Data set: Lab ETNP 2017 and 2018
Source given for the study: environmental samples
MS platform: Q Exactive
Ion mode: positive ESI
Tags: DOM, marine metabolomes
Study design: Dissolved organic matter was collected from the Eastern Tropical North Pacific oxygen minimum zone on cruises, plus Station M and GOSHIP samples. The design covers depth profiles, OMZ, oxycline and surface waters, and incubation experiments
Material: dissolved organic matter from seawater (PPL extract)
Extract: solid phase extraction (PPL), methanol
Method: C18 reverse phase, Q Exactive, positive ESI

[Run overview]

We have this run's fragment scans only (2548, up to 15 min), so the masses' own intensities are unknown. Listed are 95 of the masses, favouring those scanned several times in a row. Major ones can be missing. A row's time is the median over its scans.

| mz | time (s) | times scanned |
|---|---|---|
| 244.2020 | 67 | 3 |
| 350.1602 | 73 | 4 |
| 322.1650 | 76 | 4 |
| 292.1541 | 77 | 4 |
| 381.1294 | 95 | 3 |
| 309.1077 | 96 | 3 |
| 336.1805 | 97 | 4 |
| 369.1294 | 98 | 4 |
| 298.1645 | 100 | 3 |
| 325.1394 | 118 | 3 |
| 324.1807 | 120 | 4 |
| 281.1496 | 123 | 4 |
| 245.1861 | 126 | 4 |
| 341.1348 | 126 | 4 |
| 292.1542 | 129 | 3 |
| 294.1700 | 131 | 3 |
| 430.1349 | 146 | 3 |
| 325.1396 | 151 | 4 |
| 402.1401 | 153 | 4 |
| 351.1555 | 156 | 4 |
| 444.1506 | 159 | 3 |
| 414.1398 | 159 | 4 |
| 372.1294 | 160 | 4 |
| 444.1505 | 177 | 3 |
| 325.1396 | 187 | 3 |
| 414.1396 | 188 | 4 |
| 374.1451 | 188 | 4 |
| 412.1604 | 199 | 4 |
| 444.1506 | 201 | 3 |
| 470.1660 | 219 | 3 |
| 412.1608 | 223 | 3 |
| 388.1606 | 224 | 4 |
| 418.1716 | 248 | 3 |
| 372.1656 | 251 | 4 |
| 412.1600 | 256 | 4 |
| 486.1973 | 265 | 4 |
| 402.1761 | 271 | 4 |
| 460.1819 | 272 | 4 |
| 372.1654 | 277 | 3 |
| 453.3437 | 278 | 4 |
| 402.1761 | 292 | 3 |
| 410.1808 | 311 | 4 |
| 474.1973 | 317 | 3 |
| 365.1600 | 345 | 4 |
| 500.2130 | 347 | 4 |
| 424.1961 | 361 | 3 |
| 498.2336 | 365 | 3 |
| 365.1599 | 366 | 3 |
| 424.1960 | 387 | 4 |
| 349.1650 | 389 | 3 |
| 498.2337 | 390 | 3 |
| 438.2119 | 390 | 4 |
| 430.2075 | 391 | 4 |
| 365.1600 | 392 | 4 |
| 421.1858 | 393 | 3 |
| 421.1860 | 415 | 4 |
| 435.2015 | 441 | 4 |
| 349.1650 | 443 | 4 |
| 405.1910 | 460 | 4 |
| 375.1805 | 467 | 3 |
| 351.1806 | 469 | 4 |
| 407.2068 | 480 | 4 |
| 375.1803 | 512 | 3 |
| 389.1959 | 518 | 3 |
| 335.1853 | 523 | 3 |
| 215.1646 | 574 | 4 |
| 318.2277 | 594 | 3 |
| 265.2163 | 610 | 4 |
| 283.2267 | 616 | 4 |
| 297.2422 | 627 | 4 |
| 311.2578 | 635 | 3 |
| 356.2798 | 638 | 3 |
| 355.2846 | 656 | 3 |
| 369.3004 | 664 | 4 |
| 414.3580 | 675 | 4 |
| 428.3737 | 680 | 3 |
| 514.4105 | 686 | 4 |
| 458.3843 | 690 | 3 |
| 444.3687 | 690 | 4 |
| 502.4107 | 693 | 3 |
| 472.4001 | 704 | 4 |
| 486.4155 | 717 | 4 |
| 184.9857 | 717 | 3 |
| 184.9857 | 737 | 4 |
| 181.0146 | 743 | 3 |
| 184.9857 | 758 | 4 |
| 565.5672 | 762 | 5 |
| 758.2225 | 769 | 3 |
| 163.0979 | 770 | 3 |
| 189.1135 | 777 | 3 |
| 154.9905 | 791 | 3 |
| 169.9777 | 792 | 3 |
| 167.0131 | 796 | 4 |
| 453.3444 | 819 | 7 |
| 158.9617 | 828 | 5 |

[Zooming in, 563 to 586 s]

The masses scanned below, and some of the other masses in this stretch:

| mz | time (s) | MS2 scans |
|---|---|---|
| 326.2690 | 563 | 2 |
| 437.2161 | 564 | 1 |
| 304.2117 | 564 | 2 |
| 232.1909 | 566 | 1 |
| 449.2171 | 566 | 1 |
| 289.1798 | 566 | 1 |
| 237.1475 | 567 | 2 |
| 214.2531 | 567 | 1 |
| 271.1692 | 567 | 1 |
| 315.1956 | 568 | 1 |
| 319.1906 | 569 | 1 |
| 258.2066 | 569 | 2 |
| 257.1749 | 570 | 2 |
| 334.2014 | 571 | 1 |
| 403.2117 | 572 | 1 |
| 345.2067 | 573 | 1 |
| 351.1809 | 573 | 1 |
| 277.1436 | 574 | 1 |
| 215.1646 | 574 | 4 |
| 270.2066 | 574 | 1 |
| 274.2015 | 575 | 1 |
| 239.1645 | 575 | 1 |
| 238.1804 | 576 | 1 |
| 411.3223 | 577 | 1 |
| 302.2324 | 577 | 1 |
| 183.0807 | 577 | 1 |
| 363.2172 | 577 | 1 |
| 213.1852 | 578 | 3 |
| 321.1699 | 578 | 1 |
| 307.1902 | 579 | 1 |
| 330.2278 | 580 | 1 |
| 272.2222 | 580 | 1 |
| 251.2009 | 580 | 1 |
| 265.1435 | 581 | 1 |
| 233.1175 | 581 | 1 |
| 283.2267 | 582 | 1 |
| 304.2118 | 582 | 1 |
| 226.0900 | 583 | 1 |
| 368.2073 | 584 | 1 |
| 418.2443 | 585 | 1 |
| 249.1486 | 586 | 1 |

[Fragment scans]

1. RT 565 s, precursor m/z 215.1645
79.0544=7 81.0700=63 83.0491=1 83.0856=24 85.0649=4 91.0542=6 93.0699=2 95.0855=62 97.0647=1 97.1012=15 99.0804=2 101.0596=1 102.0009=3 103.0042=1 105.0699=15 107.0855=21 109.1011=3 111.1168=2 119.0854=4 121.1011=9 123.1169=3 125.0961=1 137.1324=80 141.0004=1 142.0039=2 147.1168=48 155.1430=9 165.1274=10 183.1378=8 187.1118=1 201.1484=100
Ion C12H23O3+, likely [M+H]+ of C12H22O3; structure open. (p = 1.00)

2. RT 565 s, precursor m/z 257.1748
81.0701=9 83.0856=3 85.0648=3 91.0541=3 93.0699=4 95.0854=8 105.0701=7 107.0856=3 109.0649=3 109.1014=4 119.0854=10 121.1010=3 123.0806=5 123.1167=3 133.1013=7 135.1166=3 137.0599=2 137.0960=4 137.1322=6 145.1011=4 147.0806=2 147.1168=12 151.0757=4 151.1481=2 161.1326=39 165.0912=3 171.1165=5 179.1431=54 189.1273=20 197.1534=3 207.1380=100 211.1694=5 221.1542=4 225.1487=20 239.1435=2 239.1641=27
Assigned product ions: 239.1641 C14H23O3+, 207.1380 C13H19O2+, 179.1431 C12H19O+, 161.1326 C12H17+. The ion is C14H25O4+. (p = 1.00)

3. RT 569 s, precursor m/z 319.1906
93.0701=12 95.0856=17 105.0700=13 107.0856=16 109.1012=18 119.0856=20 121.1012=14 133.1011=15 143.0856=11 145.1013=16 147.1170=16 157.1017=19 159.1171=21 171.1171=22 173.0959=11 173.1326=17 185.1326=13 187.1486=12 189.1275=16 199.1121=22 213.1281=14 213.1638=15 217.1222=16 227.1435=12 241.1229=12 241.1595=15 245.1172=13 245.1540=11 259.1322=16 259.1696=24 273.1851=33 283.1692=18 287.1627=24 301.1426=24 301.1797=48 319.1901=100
The ion is C19H27O4+. (p = 1.00)

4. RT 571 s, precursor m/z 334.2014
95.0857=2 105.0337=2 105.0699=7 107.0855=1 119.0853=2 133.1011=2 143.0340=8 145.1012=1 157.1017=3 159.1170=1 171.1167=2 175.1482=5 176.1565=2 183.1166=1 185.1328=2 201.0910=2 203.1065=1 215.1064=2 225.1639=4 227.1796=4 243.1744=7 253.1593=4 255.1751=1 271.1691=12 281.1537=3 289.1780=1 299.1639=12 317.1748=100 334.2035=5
Ion C19H28NO4+, likely [M+NH4]+ of C19H24O4; structure open. (p = 0.99)

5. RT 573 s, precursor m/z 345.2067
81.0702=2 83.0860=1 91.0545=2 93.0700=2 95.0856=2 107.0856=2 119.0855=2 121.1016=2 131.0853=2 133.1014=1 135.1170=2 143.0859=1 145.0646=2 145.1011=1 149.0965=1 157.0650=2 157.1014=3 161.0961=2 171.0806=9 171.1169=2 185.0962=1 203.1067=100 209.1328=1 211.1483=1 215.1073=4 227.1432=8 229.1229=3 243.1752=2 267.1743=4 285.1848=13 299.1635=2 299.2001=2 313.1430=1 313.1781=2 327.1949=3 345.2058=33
Ion C21H29O4+, likely [M+H]+ of C21H28O4; structure open. (p = 0.96).
Possible structures for C21H28O4 [M+H]+ (probability): 0.38 Methyl 15-hydroxy-7-oxodehydroabietate, COC(=O)C1(C)CCCC2(C)c3ccc(C(C)(C)O)cc3C(=O)CC12 | 0.27 COC(=O)C1(C)CCCC2(C)c3cc(OC)c(C(C)=O)cc3CCC12 | 0.05 COC(=O)C1(C)CCCC2(C)c3cc(O)c(C(C)C)cc3C(=O)CC12 | 0.30 other

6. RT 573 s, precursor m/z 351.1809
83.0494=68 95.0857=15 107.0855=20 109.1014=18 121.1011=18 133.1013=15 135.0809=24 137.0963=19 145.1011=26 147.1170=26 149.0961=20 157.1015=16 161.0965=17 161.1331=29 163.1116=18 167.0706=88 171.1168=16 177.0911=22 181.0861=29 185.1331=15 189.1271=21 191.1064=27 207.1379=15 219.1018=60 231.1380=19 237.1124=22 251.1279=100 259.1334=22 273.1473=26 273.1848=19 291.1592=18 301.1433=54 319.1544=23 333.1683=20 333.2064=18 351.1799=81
The ion is C19H27O6+. (p = 0.97)

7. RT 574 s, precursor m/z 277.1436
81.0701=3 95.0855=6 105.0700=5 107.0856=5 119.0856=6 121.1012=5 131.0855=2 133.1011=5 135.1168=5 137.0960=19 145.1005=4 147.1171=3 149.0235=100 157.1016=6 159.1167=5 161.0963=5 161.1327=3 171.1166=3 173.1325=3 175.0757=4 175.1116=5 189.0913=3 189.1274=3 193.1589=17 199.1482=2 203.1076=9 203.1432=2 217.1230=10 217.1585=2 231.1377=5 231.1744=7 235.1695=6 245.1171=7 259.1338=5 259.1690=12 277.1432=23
The ion is C16H21O4+. (p = 1.00) Class: Benzene and substituted derivatives.

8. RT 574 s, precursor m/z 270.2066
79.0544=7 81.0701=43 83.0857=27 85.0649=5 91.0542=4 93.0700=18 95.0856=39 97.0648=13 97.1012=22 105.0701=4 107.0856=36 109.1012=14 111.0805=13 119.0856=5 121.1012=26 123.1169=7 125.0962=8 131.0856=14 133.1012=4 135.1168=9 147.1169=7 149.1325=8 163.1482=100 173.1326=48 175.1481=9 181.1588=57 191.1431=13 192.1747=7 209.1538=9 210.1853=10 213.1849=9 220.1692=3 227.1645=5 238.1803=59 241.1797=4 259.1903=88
Fragment formulas: 238.1803 C14H24NO2+, 181.1588 C12H21O+, 163.1482 C12H19+. The ion is C15H28NO3+. (p = 0.91)

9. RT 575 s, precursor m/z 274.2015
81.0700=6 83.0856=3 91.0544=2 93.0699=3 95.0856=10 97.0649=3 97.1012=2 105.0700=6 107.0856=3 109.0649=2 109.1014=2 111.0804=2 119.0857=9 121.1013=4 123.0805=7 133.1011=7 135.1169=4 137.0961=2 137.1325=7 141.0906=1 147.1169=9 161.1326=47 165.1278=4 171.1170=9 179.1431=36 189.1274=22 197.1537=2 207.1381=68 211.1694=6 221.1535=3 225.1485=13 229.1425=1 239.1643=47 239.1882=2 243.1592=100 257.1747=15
The ion is C14H28NO4+. (p = 1.00)

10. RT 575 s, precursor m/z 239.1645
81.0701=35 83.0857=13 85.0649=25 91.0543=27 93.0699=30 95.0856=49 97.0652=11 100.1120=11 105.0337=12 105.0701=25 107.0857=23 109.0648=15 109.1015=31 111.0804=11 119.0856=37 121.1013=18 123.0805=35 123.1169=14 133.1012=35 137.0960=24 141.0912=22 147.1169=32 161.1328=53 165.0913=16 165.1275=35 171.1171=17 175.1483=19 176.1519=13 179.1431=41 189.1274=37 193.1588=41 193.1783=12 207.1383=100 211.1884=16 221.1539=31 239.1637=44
The ion is C14H23O3+. (p = 1.00)

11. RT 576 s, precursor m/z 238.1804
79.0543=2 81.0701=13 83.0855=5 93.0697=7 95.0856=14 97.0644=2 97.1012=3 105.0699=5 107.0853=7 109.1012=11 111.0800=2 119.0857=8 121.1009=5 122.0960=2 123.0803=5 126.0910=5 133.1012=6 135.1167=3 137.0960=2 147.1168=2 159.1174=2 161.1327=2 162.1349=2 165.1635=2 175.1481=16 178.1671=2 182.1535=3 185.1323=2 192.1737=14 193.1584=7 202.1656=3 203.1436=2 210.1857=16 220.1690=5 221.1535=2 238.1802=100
Fragments: 210.1857 C13H24NO+, 175.1481 C13H19+, 119.0857 C9H11+, 109.1012 C8H13+, 95.0856 C7H11+, 81.0701 C6H9+. The ion is C14H24NO2+. (p = 0.97)

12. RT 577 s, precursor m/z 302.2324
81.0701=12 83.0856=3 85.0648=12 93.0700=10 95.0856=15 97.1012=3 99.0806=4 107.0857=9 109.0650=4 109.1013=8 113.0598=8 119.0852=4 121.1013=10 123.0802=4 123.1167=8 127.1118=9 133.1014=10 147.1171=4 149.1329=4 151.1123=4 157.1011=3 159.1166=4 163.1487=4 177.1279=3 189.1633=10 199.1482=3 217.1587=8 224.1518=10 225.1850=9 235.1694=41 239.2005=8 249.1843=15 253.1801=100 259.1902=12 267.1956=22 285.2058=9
The ion is C16H32NO4+. (p = 1.00)

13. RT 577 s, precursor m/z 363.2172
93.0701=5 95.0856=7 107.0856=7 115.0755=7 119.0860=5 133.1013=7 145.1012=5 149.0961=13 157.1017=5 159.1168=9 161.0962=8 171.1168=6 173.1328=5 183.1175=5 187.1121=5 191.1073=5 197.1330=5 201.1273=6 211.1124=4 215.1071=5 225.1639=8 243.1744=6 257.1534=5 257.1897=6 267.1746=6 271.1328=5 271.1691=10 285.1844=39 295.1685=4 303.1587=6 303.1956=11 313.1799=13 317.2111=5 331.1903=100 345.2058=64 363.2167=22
Ion C21H31O5+, likely [M+H]+ of C21H30O5; structure open. (p = 0.96)

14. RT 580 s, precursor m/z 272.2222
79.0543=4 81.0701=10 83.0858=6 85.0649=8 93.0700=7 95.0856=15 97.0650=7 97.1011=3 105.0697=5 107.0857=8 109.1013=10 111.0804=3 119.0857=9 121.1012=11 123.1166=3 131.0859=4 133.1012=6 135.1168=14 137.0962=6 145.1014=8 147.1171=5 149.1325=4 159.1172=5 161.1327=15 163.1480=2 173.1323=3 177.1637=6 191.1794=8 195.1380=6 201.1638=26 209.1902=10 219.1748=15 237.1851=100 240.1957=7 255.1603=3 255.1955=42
Ion C15H30NO3+, likely [M+NH4]+ of C15H26O3; structure open. (p = 0.98)

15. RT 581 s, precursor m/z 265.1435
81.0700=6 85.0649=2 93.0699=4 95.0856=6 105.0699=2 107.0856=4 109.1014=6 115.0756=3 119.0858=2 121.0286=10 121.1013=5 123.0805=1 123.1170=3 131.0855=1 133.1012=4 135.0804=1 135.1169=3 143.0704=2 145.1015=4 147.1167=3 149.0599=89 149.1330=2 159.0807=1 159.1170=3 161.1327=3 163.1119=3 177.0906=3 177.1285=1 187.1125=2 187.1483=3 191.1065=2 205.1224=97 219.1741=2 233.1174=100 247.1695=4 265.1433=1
Ion C15H21O4+, likely [M+H]+ of C15H20O4; structure open. (p = 0.98). Class: Organooxygen compounds.
Possible structures for C15H20O4 [M+H]+ (probability): 0.44 methyl 6-(4-ethoxyphenyl)-6-oxohexanoate, CCOc1ccc(C(=O)CCCCC(=O)OC)cc1 | 0.56 other

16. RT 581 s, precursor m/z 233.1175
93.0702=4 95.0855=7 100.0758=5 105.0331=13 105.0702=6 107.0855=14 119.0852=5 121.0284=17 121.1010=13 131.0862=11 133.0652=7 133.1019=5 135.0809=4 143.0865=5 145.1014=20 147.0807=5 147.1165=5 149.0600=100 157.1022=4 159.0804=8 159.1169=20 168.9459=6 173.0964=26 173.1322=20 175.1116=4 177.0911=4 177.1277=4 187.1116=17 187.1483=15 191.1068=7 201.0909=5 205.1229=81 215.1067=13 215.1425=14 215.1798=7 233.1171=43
Assigned ions: 205.1229 C13H17O2+, 173.0964 C12H13O+, 149.0600 C9H9O2+, 145.1014 C11H13+. The ion is C14H17O3+. (p = 1.00)

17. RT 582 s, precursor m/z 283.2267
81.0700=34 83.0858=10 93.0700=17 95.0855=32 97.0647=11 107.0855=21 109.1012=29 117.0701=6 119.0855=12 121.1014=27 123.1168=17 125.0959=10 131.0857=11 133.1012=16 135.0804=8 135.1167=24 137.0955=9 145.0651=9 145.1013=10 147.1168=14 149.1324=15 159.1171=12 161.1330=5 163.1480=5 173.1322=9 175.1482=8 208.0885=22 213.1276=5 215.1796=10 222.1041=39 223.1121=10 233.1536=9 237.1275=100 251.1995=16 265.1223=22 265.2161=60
Losses from the precursor: H2O to 265.2161, CH4O to 251.1995. Tentative composition C17H31O3+. (p = 0.82)

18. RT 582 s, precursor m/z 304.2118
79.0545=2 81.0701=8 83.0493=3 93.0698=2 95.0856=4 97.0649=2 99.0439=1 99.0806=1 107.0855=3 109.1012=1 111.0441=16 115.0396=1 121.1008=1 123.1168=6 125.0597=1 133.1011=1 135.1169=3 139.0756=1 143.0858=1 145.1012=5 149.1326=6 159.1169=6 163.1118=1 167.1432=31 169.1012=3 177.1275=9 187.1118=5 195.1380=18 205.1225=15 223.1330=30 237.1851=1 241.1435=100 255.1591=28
Ion C15H30NO5+, likely [M+NH4]+ of C15H26O5; structure open. (p = 0.94)

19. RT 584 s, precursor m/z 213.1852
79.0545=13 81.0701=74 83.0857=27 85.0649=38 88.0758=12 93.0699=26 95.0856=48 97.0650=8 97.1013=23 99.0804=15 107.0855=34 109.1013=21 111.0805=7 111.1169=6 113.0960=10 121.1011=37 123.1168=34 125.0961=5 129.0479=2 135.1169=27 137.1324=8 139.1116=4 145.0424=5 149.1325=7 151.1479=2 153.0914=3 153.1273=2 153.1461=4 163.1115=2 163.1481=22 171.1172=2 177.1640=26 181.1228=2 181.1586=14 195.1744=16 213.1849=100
Ion C13H25O2+, likely [M+H]+ of C13H24O2; structure open. (p = 0.91)

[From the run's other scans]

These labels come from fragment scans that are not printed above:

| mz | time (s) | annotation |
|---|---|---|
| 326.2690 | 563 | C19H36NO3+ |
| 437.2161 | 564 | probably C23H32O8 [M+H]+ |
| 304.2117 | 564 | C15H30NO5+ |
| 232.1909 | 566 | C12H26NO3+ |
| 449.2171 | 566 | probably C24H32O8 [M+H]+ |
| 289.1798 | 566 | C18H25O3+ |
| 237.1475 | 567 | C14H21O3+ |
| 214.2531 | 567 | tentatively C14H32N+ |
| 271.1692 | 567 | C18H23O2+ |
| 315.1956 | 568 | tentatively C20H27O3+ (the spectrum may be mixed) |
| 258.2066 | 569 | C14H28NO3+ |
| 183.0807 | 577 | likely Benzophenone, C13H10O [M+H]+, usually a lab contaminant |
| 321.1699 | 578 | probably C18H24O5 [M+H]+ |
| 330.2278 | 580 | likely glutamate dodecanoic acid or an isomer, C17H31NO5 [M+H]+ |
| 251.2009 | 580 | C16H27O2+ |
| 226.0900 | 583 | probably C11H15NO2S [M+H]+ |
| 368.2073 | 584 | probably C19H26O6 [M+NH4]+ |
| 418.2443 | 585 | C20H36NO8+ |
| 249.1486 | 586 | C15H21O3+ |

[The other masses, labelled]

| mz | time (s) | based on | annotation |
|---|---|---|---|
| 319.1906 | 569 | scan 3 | C19H27O4+ |
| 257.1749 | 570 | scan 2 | C14H25O4+ |
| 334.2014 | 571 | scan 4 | probably C19H24O4 [M+NH4]+ |
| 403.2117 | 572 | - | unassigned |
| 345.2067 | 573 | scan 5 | probably C21H28O4 [M+H]+ |
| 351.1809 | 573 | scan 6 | C19H27O6+ |
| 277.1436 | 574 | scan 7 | C16H21O4+ |
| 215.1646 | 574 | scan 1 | probably C12H22O3 [M+H]+ |
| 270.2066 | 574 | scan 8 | C15H28NO3+ |
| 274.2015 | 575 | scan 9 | C14H28NO4+ |
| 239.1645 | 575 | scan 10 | C14H23O3+ |
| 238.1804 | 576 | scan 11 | C14H24NO2+ |
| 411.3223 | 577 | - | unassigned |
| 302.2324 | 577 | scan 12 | C16H32NO4+ |
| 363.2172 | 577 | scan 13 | probably C21H30O5 [M+H]+ |
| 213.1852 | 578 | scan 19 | probably C13H24O2 [M+H]+ |
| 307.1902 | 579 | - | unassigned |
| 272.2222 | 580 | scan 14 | probably C15H26O3 [M+NH4]+ |
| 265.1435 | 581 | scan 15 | probably C15H20O4 [M+H]+ |
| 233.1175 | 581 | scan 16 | C14H17O3+ |
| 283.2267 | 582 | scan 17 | tentatively C17H31O3+ |
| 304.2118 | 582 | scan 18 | probably C15H26O5 [M+NH4]+ |